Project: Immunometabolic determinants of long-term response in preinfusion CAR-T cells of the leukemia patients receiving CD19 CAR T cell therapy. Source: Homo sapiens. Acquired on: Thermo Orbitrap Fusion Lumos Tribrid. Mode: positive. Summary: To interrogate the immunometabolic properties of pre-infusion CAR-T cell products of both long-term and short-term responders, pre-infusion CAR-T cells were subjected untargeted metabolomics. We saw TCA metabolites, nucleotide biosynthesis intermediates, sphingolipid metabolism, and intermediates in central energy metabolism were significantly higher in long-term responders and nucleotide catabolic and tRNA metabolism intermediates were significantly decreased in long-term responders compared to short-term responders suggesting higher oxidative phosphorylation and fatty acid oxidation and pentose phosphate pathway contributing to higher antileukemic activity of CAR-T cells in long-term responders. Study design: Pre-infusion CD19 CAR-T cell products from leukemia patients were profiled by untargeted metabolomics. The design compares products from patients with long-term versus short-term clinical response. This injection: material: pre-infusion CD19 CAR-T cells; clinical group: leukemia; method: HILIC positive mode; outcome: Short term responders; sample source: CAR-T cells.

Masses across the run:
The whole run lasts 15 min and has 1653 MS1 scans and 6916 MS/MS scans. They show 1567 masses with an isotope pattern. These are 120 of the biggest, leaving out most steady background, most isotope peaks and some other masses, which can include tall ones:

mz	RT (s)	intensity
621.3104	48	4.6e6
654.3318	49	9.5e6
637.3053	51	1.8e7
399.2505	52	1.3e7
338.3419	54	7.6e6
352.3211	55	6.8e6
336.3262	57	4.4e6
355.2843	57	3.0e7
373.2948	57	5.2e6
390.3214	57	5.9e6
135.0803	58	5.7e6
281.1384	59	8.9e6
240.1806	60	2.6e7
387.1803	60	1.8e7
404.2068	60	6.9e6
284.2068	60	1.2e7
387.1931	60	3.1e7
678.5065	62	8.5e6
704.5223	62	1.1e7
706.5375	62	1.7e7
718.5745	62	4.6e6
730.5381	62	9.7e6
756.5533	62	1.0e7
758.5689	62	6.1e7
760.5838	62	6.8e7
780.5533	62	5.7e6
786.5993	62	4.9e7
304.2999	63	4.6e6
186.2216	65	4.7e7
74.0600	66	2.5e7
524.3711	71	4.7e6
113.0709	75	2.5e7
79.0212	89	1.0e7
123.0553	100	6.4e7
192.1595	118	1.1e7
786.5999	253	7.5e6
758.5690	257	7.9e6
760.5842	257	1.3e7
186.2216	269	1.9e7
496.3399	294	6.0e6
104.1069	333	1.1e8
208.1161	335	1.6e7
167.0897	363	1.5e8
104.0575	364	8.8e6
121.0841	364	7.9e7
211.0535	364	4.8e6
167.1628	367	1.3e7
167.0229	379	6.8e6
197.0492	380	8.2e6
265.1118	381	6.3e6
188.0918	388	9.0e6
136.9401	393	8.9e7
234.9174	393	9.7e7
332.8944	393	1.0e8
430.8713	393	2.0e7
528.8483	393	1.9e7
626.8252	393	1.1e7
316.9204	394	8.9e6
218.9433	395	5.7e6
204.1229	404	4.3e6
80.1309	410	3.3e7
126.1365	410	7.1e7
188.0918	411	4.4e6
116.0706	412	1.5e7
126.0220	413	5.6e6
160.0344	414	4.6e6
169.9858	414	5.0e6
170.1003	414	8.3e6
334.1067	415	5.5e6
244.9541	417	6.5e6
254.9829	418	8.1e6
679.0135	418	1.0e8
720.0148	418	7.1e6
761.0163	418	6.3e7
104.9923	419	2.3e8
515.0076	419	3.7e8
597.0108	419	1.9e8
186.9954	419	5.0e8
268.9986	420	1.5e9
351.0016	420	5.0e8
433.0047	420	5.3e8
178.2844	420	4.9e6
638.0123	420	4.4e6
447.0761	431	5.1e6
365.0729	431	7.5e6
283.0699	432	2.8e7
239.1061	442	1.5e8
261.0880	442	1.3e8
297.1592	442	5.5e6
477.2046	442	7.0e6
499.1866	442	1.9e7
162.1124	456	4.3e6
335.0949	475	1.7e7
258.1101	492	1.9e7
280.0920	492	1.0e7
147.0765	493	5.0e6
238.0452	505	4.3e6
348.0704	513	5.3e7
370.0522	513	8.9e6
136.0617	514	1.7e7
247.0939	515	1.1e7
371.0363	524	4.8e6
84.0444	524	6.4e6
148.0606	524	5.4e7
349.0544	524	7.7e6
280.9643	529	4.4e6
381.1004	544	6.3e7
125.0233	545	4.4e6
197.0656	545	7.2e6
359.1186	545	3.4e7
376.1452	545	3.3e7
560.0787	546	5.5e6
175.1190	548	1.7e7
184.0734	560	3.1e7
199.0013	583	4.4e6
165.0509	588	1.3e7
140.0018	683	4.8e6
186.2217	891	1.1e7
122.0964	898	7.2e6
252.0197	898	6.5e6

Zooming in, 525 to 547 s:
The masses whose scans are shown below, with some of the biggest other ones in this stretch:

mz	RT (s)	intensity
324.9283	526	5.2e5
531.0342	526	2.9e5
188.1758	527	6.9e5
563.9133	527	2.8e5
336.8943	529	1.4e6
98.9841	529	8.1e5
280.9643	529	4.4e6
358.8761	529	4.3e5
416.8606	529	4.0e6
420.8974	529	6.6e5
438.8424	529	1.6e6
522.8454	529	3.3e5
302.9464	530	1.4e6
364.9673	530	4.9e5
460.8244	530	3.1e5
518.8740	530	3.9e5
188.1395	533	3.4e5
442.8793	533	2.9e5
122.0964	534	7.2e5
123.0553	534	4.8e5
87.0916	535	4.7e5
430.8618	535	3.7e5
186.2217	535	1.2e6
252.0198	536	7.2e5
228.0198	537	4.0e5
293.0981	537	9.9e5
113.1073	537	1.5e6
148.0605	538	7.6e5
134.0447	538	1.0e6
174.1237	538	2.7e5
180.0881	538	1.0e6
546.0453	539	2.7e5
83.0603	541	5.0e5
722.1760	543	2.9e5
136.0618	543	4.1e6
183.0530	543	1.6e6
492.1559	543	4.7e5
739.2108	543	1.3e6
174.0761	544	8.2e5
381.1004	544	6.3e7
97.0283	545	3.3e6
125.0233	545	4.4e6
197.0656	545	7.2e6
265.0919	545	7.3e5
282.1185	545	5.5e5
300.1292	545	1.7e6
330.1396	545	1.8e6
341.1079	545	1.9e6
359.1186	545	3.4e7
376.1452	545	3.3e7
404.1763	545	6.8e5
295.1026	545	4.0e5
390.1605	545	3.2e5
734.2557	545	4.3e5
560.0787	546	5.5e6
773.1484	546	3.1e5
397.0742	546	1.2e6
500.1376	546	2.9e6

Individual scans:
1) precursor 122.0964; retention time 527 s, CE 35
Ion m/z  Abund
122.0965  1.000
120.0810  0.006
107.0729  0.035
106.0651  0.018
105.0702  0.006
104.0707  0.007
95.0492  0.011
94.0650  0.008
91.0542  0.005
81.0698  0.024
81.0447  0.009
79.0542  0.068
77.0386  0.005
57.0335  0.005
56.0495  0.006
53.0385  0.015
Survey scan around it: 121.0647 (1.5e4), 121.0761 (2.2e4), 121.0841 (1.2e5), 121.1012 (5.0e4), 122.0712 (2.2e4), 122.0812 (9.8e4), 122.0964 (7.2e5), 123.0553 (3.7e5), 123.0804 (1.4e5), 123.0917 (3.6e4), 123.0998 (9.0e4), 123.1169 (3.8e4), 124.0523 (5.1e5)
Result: Composition C8H12N+; not identified further. Likely class: Pyridines and derivatives.
Peak formulas, by exact mass: 122.0965 precursor | 107.0729 C7H9N+• | 106.0651 C7H8N+ loss of CH4 | 105.0702 C8H9+ loss of NH3 | 94.0650 C6H8N+ loss of C2H4 | 91.0542 C7H7+ loss of CH5N | 81.0698 C6H9+ loss of C2H3N | 79.0542 C6H7+ loss of C2H5N | 77.0386 C6H5+ loss of C2H7N | 56.0495 C3H6N+ loss of C5H6 | 53.0385 C4H5+ loss of C4H7N

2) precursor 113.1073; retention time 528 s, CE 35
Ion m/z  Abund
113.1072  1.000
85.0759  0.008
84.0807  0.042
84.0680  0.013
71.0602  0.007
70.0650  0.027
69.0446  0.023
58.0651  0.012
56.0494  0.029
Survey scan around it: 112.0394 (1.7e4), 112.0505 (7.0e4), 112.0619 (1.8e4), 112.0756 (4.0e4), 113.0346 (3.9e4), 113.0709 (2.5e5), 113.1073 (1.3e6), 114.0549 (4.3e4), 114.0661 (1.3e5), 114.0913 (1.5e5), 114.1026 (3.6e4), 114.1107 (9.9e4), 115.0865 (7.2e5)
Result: Neutral formula C6H12N2 ([M+H]+); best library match 1,4-Diazabicyclo[2.2.2]octane, SMILES C1CN2CCN1CC2. (Organoheterocyclic compounds / Diazinanes).
Peak formulas, by exact mass: 113.1072 precursor | 84.0807 C5H10N+ loss of CH3N | 70.0650 C4H8N+ loss of C2H5N | 58.0651 C3H8N+ loss of C3H5N | 56.0494 C3H6N+ loss of C3H7N

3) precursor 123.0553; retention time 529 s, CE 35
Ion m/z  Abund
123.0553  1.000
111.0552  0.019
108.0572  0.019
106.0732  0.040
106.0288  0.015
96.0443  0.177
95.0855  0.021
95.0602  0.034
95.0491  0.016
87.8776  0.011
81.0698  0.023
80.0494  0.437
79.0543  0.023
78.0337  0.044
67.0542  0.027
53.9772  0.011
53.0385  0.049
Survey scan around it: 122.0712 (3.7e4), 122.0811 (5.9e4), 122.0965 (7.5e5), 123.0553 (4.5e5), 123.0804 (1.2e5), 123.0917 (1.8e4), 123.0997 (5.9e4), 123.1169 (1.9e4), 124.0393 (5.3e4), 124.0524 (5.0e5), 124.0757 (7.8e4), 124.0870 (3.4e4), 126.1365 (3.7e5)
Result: Level 2: Nicotinamide | C6H6N2O | [M+H]+ | NC(=O)c1cccnc1 The isomer Isonicotinamide (NC(=O)c1ccncc1) fits about as well. Belongs to Organoheterocyclic compounds / Pyridines and derivatives.
Peak formulas, by exact mass: 123.0553 precursor | 106.0288 C6H4NO+ loss of NH3 | 96.0443 C5H6NO+ loss of HCN | 80.0494 C5H6N+ loss of HNCO | 78.0337 C5H4N+ loss of CH3NO | 53.0385 C4H5+ loss of C2H2N2O

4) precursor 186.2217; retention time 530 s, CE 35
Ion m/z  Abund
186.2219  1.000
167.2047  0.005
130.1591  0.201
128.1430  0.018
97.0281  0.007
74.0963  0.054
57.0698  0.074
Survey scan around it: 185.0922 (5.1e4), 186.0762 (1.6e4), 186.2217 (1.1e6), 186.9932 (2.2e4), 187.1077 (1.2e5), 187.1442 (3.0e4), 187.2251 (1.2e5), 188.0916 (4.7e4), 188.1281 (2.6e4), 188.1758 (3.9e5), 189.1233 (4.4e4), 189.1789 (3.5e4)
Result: Composition C12H28N+; not identified further. Likely class: Organonitrogen compounds.
Peak formulas, by exact mass: 186.2219 precursor | 130.1591 C8H20N+ loss of C4H8 | 128.1430 C8H18N+ loss of C4H10 | 74.0963 C4H12N+ | 57.0698 C4H9+

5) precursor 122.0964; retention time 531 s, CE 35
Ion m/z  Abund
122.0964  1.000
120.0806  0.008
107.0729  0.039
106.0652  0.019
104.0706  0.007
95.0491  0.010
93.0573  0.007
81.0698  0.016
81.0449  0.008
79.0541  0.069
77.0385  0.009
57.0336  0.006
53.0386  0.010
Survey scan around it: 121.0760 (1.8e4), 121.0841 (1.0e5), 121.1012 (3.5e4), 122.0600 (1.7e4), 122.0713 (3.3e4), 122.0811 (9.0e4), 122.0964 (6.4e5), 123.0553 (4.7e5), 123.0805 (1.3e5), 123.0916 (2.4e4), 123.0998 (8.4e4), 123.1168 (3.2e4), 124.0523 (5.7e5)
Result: C8H12N+; most likely C8H11N as [M+H]+. No structure assigned. Likely class: Pyridines and derivatives.
Chance of each structure for C8H11N [M+H]+: 41% 2,4,6-Trimethylpyridine, Cc1cc(C)nc(C)c1 | 6% 2,3,6-trimethylpyridine, Cc1ccc(C)c(C)n1 | 53% none of these
Peak formulas, by exact mass: 122.0964 precursor | 107.0729 C7H9N+• | 106.0652 C7H8N+ loss of CH4 | 93.0573 C6H7N+• | 81.0698 C6H9+ loss of C2H3N | 79.0541 C6H7+ loss of C2H5N | 77.0385 C6H5+ loss of C2H7N | 53.0386 C4H5+ loss of C4H7N

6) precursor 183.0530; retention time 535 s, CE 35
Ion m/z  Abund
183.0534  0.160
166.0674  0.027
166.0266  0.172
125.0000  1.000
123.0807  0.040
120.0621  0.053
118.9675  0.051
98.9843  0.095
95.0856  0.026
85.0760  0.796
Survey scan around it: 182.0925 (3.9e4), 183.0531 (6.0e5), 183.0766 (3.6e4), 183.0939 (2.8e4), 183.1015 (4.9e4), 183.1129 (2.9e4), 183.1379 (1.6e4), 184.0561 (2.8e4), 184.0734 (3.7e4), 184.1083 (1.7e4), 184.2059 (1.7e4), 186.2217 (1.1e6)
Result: Tentative composition C4H12N2O4P+.
Peak formulas, by exact mass: 183.0534 precursor | 166.0266 C4H9NO4P+ loss of NH3 | 125.0000 C2H6O4P+ loss of C2H6N2 | 98.9843 H4O4P+ loss of C4H8N2 | 85.0760 C4H9N2+ loss of H3PO4

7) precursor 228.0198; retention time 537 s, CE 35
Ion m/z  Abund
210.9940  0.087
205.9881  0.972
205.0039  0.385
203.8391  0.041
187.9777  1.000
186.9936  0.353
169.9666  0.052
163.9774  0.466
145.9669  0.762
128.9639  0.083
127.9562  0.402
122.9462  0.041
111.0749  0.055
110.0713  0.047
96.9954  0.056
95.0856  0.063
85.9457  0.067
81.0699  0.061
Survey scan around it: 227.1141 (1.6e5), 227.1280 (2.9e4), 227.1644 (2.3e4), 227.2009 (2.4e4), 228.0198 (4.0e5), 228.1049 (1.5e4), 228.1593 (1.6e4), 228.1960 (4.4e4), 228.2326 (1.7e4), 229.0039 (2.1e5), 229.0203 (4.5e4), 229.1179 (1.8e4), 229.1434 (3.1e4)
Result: Reads as inorganic or metal-containing ion.

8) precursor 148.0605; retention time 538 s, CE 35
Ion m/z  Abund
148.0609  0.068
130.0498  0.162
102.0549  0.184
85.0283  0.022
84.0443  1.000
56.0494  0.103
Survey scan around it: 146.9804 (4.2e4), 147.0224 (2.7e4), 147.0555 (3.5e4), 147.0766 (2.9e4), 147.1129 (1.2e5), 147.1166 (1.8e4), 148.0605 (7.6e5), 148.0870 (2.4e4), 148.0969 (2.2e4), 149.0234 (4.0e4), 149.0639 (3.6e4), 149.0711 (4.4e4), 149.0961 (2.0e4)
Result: [M+H]+ of C5H9NO4; best candidate, uncertain: glutamic acid, NC(CCC(=O)O)C(=O)O.
Chance of each structure for C5H9NO4 [M+H]+: 70% glutamic acid, NC(CCC(=O)O)C(=O)O | 30% none of these
Peak formulas, by exact mass: 148.0609 precursor | 130.0498 C5H8NO3+ loss of H2O | 102.0549 C4H8NO2+ loss of CH2O2 | 84.0443 C4H6NO+ loss of CH2O2 + H2O | 56.0494 C3H6N+ loss of C2H4O4

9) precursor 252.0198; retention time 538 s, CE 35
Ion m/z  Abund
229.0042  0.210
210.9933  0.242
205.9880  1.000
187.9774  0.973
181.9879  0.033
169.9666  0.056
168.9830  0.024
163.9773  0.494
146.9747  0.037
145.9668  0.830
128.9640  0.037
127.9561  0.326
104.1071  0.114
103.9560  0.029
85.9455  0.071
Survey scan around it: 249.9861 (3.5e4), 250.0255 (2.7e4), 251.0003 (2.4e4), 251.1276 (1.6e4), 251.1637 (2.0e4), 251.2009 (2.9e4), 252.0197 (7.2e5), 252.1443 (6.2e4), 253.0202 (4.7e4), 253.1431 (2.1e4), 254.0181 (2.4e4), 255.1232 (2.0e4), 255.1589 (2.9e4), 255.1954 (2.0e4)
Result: Reads as inorganic or metal-containing ion.

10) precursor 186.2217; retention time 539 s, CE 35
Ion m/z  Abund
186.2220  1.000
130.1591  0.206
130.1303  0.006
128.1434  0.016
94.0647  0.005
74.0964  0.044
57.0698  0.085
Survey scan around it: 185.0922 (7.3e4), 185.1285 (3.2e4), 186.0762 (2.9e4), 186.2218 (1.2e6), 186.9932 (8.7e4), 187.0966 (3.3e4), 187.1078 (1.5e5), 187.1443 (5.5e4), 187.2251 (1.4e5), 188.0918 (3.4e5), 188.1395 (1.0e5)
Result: Composition C12H28N+; not identified further.
Peak formulas, by exact mass: 186.2220 precursor | 130.1591 C8H20N+ loss of C4H8 | 128.1434 C8H18N+ loss of C4H10 | 74.0964 C4H12N+ | 57.0698 C4H9+

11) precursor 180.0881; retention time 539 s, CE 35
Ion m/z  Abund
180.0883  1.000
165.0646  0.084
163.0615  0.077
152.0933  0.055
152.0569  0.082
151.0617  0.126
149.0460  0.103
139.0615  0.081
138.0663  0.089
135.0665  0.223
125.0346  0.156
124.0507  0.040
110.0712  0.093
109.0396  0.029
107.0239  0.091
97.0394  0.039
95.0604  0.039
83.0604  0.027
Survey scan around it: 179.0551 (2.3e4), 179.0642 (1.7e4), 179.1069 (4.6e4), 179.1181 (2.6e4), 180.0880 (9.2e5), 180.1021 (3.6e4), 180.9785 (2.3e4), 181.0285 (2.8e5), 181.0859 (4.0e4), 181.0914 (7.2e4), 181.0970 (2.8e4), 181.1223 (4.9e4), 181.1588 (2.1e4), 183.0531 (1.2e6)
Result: Composition C7H10N5O+; not identified further.
Peak formulas, by exact mass: 180.0883 precursor | 165.0646 C6H7N5O+• | 163.0615 C7H7N4O+ loss of NH3 | 152.0933 C6H10N5+ loss of CO | 152.0569 C5H6N5O+ loss of C2H4 | 151.0617 C6H7N4O+ loss of CH3N | 149.0460 C6H5N4O+ loss of CH5N | 139.0615 C5H7N4O+ loss of C2H3N | 138.0663 C6H8N3O+ loss of CH2N2 | 135.0665 C6H7N4+ loss of CH3NO | 124.0507 C5H6N3O+ loss of C2H4N2 | 110.0712 C5H8N3+ loss of C2H2N2O | 109.0396 C5H5N2O+ loss of C2H5N3 | 107.0239 C5H3N2O+ loss of C2H7N3 | 97.0394 C4H5N2O+ loss of C3H5N3 | 95.0604 C5H7N2+ loss of C2H3N3O | 83.0604 C4H7N2+ loss of C3H3N3O

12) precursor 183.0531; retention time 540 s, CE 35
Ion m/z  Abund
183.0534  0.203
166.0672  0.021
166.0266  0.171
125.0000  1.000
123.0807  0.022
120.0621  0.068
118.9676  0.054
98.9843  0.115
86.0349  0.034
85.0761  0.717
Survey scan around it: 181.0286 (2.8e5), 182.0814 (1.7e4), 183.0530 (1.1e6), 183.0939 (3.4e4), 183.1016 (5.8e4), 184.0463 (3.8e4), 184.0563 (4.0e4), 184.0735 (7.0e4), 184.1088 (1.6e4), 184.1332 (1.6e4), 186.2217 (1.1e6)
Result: Tentative composition C4H12N2O4P+.
Peak formulas, by exact mass: 183.0534 precursor | 166.0266 C4H9NO4P+ loss of NH3 | 125.0000 C2H6O4P+ loss of C2H6N2 | 98.9843 H4O4P+ loss of C4H8N2 | 85.0761 C4H9N2+ loss of H3PO4

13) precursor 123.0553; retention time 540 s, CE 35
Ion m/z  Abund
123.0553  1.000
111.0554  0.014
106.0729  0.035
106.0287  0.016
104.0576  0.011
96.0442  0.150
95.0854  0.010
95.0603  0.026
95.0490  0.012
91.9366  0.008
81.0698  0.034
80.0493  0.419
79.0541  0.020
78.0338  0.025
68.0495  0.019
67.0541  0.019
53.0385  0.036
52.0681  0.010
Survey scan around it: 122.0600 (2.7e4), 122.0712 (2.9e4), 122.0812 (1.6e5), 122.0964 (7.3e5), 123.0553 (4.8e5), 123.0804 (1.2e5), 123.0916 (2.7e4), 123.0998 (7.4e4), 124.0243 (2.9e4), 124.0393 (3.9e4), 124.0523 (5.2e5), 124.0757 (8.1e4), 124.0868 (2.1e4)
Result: Neutral formula C6H6N2O ([M+H]+); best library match Nicotinamide, SMILES NC(=O)c1cccnc1. Could also be Isonicotinamide (NC(=O)c1ccncc1).
Peak formulas, by exact mass: 123.0553 precursor | 106.0287 C6H4NO+ loss of NH3 | 96.0442 C5H6NO+ loss of HCN | 80.0493 C5H6N+ loss of HNCO | 78.0338 C5H4N+ loss of CH3NO | 68.0495 C4H6N+ loss of C2HNO | 53.0385 C4H5+ loss of C2H2N2O

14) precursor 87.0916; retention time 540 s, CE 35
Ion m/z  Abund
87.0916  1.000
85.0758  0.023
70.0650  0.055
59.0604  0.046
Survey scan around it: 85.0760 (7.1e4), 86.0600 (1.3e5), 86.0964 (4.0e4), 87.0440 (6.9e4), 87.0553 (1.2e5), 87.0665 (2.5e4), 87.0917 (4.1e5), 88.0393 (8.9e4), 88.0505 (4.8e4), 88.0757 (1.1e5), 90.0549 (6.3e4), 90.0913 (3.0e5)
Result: [M+H]+ of C4H10N2; a weak lead is Piperazine, C1CNCCN1 or something close to it.
Chance of each structure for C4H10N2 [M+H]+: 48% Piperazine, C1CNCCN1 | 52% none of these
Peak formulas, by exact mass: 87.0916 precursor | 70.0650 C4H8N+ loss of NH3 | 59.0604 C2H7N2+ loss of C2H4

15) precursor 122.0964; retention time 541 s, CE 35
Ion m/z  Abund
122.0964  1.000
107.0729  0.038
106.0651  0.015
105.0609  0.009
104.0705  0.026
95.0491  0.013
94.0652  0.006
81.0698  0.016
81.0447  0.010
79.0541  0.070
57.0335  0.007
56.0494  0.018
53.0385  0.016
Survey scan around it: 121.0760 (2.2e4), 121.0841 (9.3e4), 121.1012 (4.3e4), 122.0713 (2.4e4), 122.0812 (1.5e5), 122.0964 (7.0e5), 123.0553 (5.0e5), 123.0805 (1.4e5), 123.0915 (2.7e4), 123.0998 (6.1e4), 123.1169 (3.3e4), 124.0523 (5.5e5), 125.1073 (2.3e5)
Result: C8H12N+; most likely C8H11N as [M+H]+. No structure assigned. Likely class: Pyridines and derivatives.
Chance of each structure for C8H11N [M+H]+: 41% 2,4,6-Trimethylpyridine, Cc1cc(C)nc(C)c1 | 6% 2,3,6-trimethylpyridine, Cc1ccc(C)c(C)n1 | 53% none of these
Peak formulas, by exact mass: 122.0964 precursor | 107.0729 C7H9N+• | 106.0651 C7H8N+ loss of CH4 | 94.0652 C6H8N+ loss of C2H4 | 81.0698 C6H9+ loss of C2H3N | 79.0541 C6H7+ loss of C2H5N | 56.0494 C3H6N+ loss of C5H6 | 53.0385 C4H5+ loss of C4H7N

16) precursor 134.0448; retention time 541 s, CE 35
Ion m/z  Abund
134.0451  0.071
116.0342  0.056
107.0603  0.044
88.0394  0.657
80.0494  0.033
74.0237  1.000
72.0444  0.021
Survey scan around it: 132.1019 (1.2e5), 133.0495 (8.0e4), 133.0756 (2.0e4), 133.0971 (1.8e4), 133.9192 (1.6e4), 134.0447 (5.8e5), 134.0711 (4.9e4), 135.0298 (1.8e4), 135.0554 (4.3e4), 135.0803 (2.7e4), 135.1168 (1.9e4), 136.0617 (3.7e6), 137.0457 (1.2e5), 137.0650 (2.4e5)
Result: [M+H]+ of C4H7NO4: Aspartic acid, NC(CC(=O)O)C(=O)O. Likely class: Carboxylic acids and derivatives.
Chance of each structure for C4H7NO4 [M+H]+: 97% Aspartic acid, NC(CC(=O)O)C(=O)O | 3% none of these
Peak formulas, by exact mass: 134.0451 precursor | 116.0342 C4H6NO3+ loss of H2O | 88.0394 C3H6NO2+ loss of CH2O2 | 74.0237 C2H4NO2+ loss of C2H4O2

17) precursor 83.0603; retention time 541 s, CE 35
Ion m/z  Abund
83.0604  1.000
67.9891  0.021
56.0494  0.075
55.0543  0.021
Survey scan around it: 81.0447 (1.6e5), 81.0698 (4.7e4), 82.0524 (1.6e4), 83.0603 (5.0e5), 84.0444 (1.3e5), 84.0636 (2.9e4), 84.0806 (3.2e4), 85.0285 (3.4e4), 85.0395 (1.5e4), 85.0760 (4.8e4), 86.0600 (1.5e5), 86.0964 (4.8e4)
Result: C4H7N2+; most likely C4H6N2 as [M+H]+. No structure assigned.
Chance of each structure for C4H6N2 [M+H]+: 33% Fomepizole, Cc1cn[nH]c1 | 8% 1-Methylimidazole, Cn1ccnc1 | 6% 2-Methylimidazole, Cc1ncc[nH]1 | 53% none of these
Peak formulas, by exact mass: 83.0604 precursor | 56.0494 C3H6N+ loss of HCN

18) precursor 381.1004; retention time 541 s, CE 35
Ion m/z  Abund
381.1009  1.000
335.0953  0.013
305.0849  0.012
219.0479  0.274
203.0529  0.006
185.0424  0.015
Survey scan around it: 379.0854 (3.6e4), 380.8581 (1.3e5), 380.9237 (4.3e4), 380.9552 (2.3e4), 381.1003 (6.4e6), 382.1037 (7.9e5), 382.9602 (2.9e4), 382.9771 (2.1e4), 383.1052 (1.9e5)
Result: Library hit: Lactobionic acid; C12H22O12; [M+Na]+; O=C(O)C(O)C(O)C(OC1OC(CO)C(O)C(O)C1O)C(O)CO. Stereochemistry is not determined.
Peak formulas, by exact mass: 381.1009 precursor | 335.0953 C11H20NaO10+ loss of CH2O2 | 305.0849 C10H18NaO9+ loss of C2H4O3 | 219.0479 C6H12NaO7+ | 203.0529 C6H12NaO6+ | 185.0424 C6H10NaO5+

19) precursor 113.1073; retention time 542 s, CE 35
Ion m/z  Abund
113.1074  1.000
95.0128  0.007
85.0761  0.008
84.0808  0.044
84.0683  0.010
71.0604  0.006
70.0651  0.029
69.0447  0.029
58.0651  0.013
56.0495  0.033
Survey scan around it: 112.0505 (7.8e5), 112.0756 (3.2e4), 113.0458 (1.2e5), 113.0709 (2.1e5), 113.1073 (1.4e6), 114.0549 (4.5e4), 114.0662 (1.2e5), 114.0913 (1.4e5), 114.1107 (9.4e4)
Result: [M+H]+ of C6H12N2. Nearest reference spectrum 1,4-Diazabicyclo[2.2.2]octane, N12CCN(CC1)CC2; the fit is partial, so an isomer is as likely.
Peak formulas, by exact mass: 113.1074 precursor | 84.0808 C5H10N+ loss of CH3N | 70.0651 C4H8N+ loss of C2H5N | 58.0651 C3H8N+ loss of C3H5N | 56.0495 C3H6N+ loss of C3H7N

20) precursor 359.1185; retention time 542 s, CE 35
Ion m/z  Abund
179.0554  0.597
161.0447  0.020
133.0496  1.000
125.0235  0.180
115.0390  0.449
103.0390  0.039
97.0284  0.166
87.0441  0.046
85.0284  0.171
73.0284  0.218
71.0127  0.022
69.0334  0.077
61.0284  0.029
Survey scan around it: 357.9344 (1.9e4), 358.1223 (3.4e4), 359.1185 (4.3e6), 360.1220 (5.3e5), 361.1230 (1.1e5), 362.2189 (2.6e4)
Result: Appears at about the same time as scan 18, and together they fit one molecule, C12H22O12, as [M+Na]+ there and [M+H]+ here. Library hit: Lactobionic acid; C12H22O12; [M+H]+; O=C(O)C(O)C(O)C(OC1OC(CO)C(O)C(O)C1O)C(O)CO. No standard was run, so an isomer is possible. Belongs to Lipids and lipid-like molecules / Fatty Acyls.
Peak formulas, by exact mass: 179.0554 C6H11O6+ | 161.0447 C6H9O5+ | 133.0496 C5H9O4+ | 125.0235 C6H5O3+ | 115.0390 C5H7O3+ | 103.0390 C4H7O3+ | 97.0284 C5H5O2+ | 87.0441 C4H7O2+ | 85.0284 C4H5O2+ | 73.0284 C3H5O2+ | 69.0334 C4H5O+ | 61.0284 C2H5O2+

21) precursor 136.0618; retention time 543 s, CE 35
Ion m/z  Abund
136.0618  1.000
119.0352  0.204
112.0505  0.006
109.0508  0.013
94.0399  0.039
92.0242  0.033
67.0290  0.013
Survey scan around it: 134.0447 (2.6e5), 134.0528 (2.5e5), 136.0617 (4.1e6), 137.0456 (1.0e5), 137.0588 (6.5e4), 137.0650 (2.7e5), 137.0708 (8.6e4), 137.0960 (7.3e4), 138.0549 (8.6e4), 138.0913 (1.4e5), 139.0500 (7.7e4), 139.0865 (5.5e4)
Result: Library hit: Adenine; C5H5N5; [M+H]+; c1(N)ncnc2[nH]cnc12.
Peak formulas, by exact mass: 136.0618 precursor | 119.0352 C5H3N4+ loss of NH3 | 109.0508 C4H5N4+ loss of HCN | 94.0399 C4H4N3+ loss of CH2N2 | 92.0242 C4H2N3+ loss of CH4N2 | 67.0290 C3H3N2+ loss of C2H3N3

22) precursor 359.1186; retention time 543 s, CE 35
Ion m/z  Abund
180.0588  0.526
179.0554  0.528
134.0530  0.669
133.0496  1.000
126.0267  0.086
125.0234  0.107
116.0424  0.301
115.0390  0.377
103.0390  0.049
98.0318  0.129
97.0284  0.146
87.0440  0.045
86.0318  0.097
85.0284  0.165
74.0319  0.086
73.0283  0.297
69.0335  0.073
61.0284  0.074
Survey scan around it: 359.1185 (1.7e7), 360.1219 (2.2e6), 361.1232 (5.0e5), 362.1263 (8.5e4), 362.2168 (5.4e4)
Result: Comes out with scan 18, and together they fit one molecule, C12H22O12, as [M+Na]+ there and [M+H]+ here. [M+H]+ of C12H22O12; probably Lactobionic acid, O=C(O)C(O)C(O)C(OC1OC(CO)C(O)C(O)C1O)C(O)CO or a near isomer. Likely class: Fatty Acyls.
Peak formulas, by exact mass: 179.0554 C6H11O6+ | 133.0496 C5H9O4+ | 125.0234 C6H5O3+ | 115.0390 C5H7O3+ | 103.0390 C4H7O3+ | 97.0284 C5H5O2+ | 87.0440 C4H7O2+ | 85.0284 C4H5O2+ | 73.0283 C3H5O2+ | 69.0335 C4H5O+ | 61.0284 C2H5O2+

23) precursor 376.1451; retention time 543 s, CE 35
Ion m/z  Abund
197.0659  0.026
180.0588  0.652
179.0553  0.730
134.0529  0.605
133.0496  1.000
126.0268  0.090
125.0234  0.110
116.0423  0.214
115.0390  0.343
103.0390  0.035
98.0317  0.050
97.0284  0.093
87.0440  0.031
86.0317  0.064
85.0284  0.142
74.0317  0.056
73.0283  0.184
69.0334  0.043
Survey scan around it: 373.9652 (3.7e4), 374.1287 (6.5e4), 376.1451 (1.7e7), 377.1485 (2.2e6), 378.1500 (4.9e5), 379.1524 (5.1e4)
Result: Comes out with scan 18, and together they fit one molecule, C12H22O12, as [M+Na]+ there and [M+NH4]+ here. [M+NH4]+ of C12H22O12; probably Lactobionic acid, O=C(O)C(O)C(O)C(OC1OC(CO)C(O)C(O)C1O)C(O)CO or a near isomer.
Peak formulas, by exact mass: 179.0553 C6H11O6+ | 133.0496 C5H9O4+ | 125.0234 C6H5O3+ | 115.0390 C5H7O3+ | 97.0284 C5H5O2+ | 85.0284 C4H5O2+ | 73.0283 C3H5O2+ | 69.0334 C4H5O+

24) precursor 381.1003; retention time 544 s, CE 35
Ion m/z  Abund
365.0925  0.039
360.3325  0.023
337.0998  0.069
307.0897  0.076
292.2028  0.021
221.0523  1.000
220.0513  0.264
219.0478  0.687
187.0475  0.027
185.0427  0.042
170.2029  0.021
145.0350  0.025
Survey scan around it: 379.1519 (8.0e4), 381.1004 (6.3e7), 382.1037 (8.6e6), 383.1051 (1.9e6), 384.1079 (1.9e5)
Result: Tentative composition C12H22NaO12+.

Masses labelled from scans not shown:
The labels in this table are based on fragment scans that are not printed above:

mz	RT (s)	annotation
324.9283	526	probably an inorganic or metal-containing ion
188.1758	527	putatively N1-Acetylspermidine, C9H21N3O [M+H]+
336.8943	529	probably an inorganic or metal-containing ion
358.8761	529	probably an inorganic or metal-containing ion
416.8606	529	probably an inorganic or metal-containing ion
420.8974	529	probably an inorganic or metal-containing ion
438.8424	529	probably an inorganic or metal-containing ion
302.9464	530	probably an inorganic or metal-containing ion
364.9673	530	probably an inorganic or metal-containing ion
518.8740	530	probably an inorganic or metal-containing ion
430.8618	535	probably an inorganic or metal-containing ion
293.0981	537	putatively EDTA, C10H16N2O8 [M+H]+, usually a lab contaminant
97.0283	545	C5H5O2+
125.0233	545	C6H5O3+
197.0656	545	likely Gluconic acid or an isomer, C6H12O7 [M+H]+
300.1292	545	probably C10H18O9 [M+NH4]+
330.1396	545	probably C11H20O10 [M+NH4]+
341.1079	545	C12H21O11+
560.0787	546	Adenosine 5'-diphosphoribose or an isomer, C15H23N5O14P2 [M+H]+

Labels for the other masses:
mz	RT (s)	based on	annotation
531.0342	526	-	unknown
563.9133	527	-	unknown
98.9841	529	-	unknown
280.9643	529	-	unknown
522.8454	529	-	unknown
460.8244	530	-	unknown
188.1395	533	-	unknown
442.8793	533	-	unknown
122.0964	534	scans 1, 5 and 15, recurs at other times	probably C8H11N [M+H]+ (perhaps background, or a peak's tail)
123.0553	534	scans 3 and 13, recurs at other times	putatively Nicotinamide or an isomer, C6H6N2O [M+H]+ (perhaps background, or a peak's tail)
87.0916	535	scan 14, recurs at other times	tentatively Piperazine or an isomer, C4H10N2 [M+H]+ (perhaps background, or a peak's tail)
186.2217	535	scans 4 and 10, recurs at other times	C12H28N+ (perhaps background, or a peak's tail)
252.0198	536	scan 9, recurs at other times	probably an inorganic or metal-containing ion (perhaps background, or a peak's tail)
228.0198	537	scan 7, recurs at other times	probably an inorganic or metal-containing ion (perhaps background, or a peak's tail)
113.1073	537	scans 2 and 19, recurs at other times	putatively 1,4-Diazabicyclo[2.2.2]octane, C6H12N2 [M+H]+, usually a lab contaminant (perhaps background, or a peak's tail)
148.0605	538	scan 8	tentatively glutamic acid, C5H9NO4 [M+H]+
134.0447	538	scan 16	Aspartic acid, C4H7NO4 [M+H]+
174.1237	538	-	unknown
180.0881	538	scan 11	C7H10N5O+
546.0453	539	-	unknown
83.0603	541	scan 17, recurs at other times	probably C4H6N2 [M+H]+ (perhaps background, or a peak's tail)
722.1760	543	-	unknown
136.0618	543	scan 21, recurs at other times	putatively Adenine, C5H5N5 [M+H]+ (perhaps background, or a peak's tail)
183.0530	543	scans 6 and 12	tentatively C4H12N2O4P+
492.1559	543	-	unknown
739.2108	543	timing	probably [2M+Na]+ of the molecule that gives 381.1004 (putatively Lactobionic acid or an isomer)
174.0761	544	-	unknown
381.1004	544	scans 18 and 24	putatively Lactobionic acid or an isomer, C12H22O12 [M+Na]+
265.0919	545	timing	probably [M+H-H2O]+ of the molecule that gives 300.1292 (C10H18O9)
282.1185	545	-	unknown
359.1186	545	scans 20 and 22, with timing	probably [M+H]+ of the molecule that gives 381.1004 (putatively Lactobionic acid or an isomer)
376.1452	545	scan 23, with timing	probably [M+NH4]+ of the molecule that gives 381.1004 (putatively Lactobionic acid or an isomer)
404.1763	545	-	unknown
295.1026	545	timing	probably [M+H-H2O]+ of the molecule that gives 330.1396 (C11H20O10)
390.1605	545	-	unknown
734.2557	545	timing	probably [2M+NH4]+ of the molecule that gives 381.1004 (putatively Lactobionic acid or an isomer)
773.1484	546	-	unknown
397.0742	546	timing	probably [M+K]+ of the molecule that gives 381.1004 (putatively Lactobionic acid or an isomer)
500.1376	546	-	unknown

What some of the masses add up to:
- At 544 s, 6 masses probably come from one molecule, putatively Lactobionic acid or an isomer (C12H22O12): 381.1004 [M+Na]+, 359.1186 [M+H]+, 376.1452 [M+NH4]+, 397.0742 [M+K]+, 739.2108 [2M+Na]+ and 734.2557 [2M+NH4]+.
- At 545 s, 2 masses probably come from one molecule, C11H20O10: 330.1396 [M+NH4]+ and 295.1026 [M+H-H2O]+.
- At 545 s, 2 masses probably come from one molecule, C10H18O9: 300.1292 [M+NH4]+ and 265.0919 [M+H-H2O]+.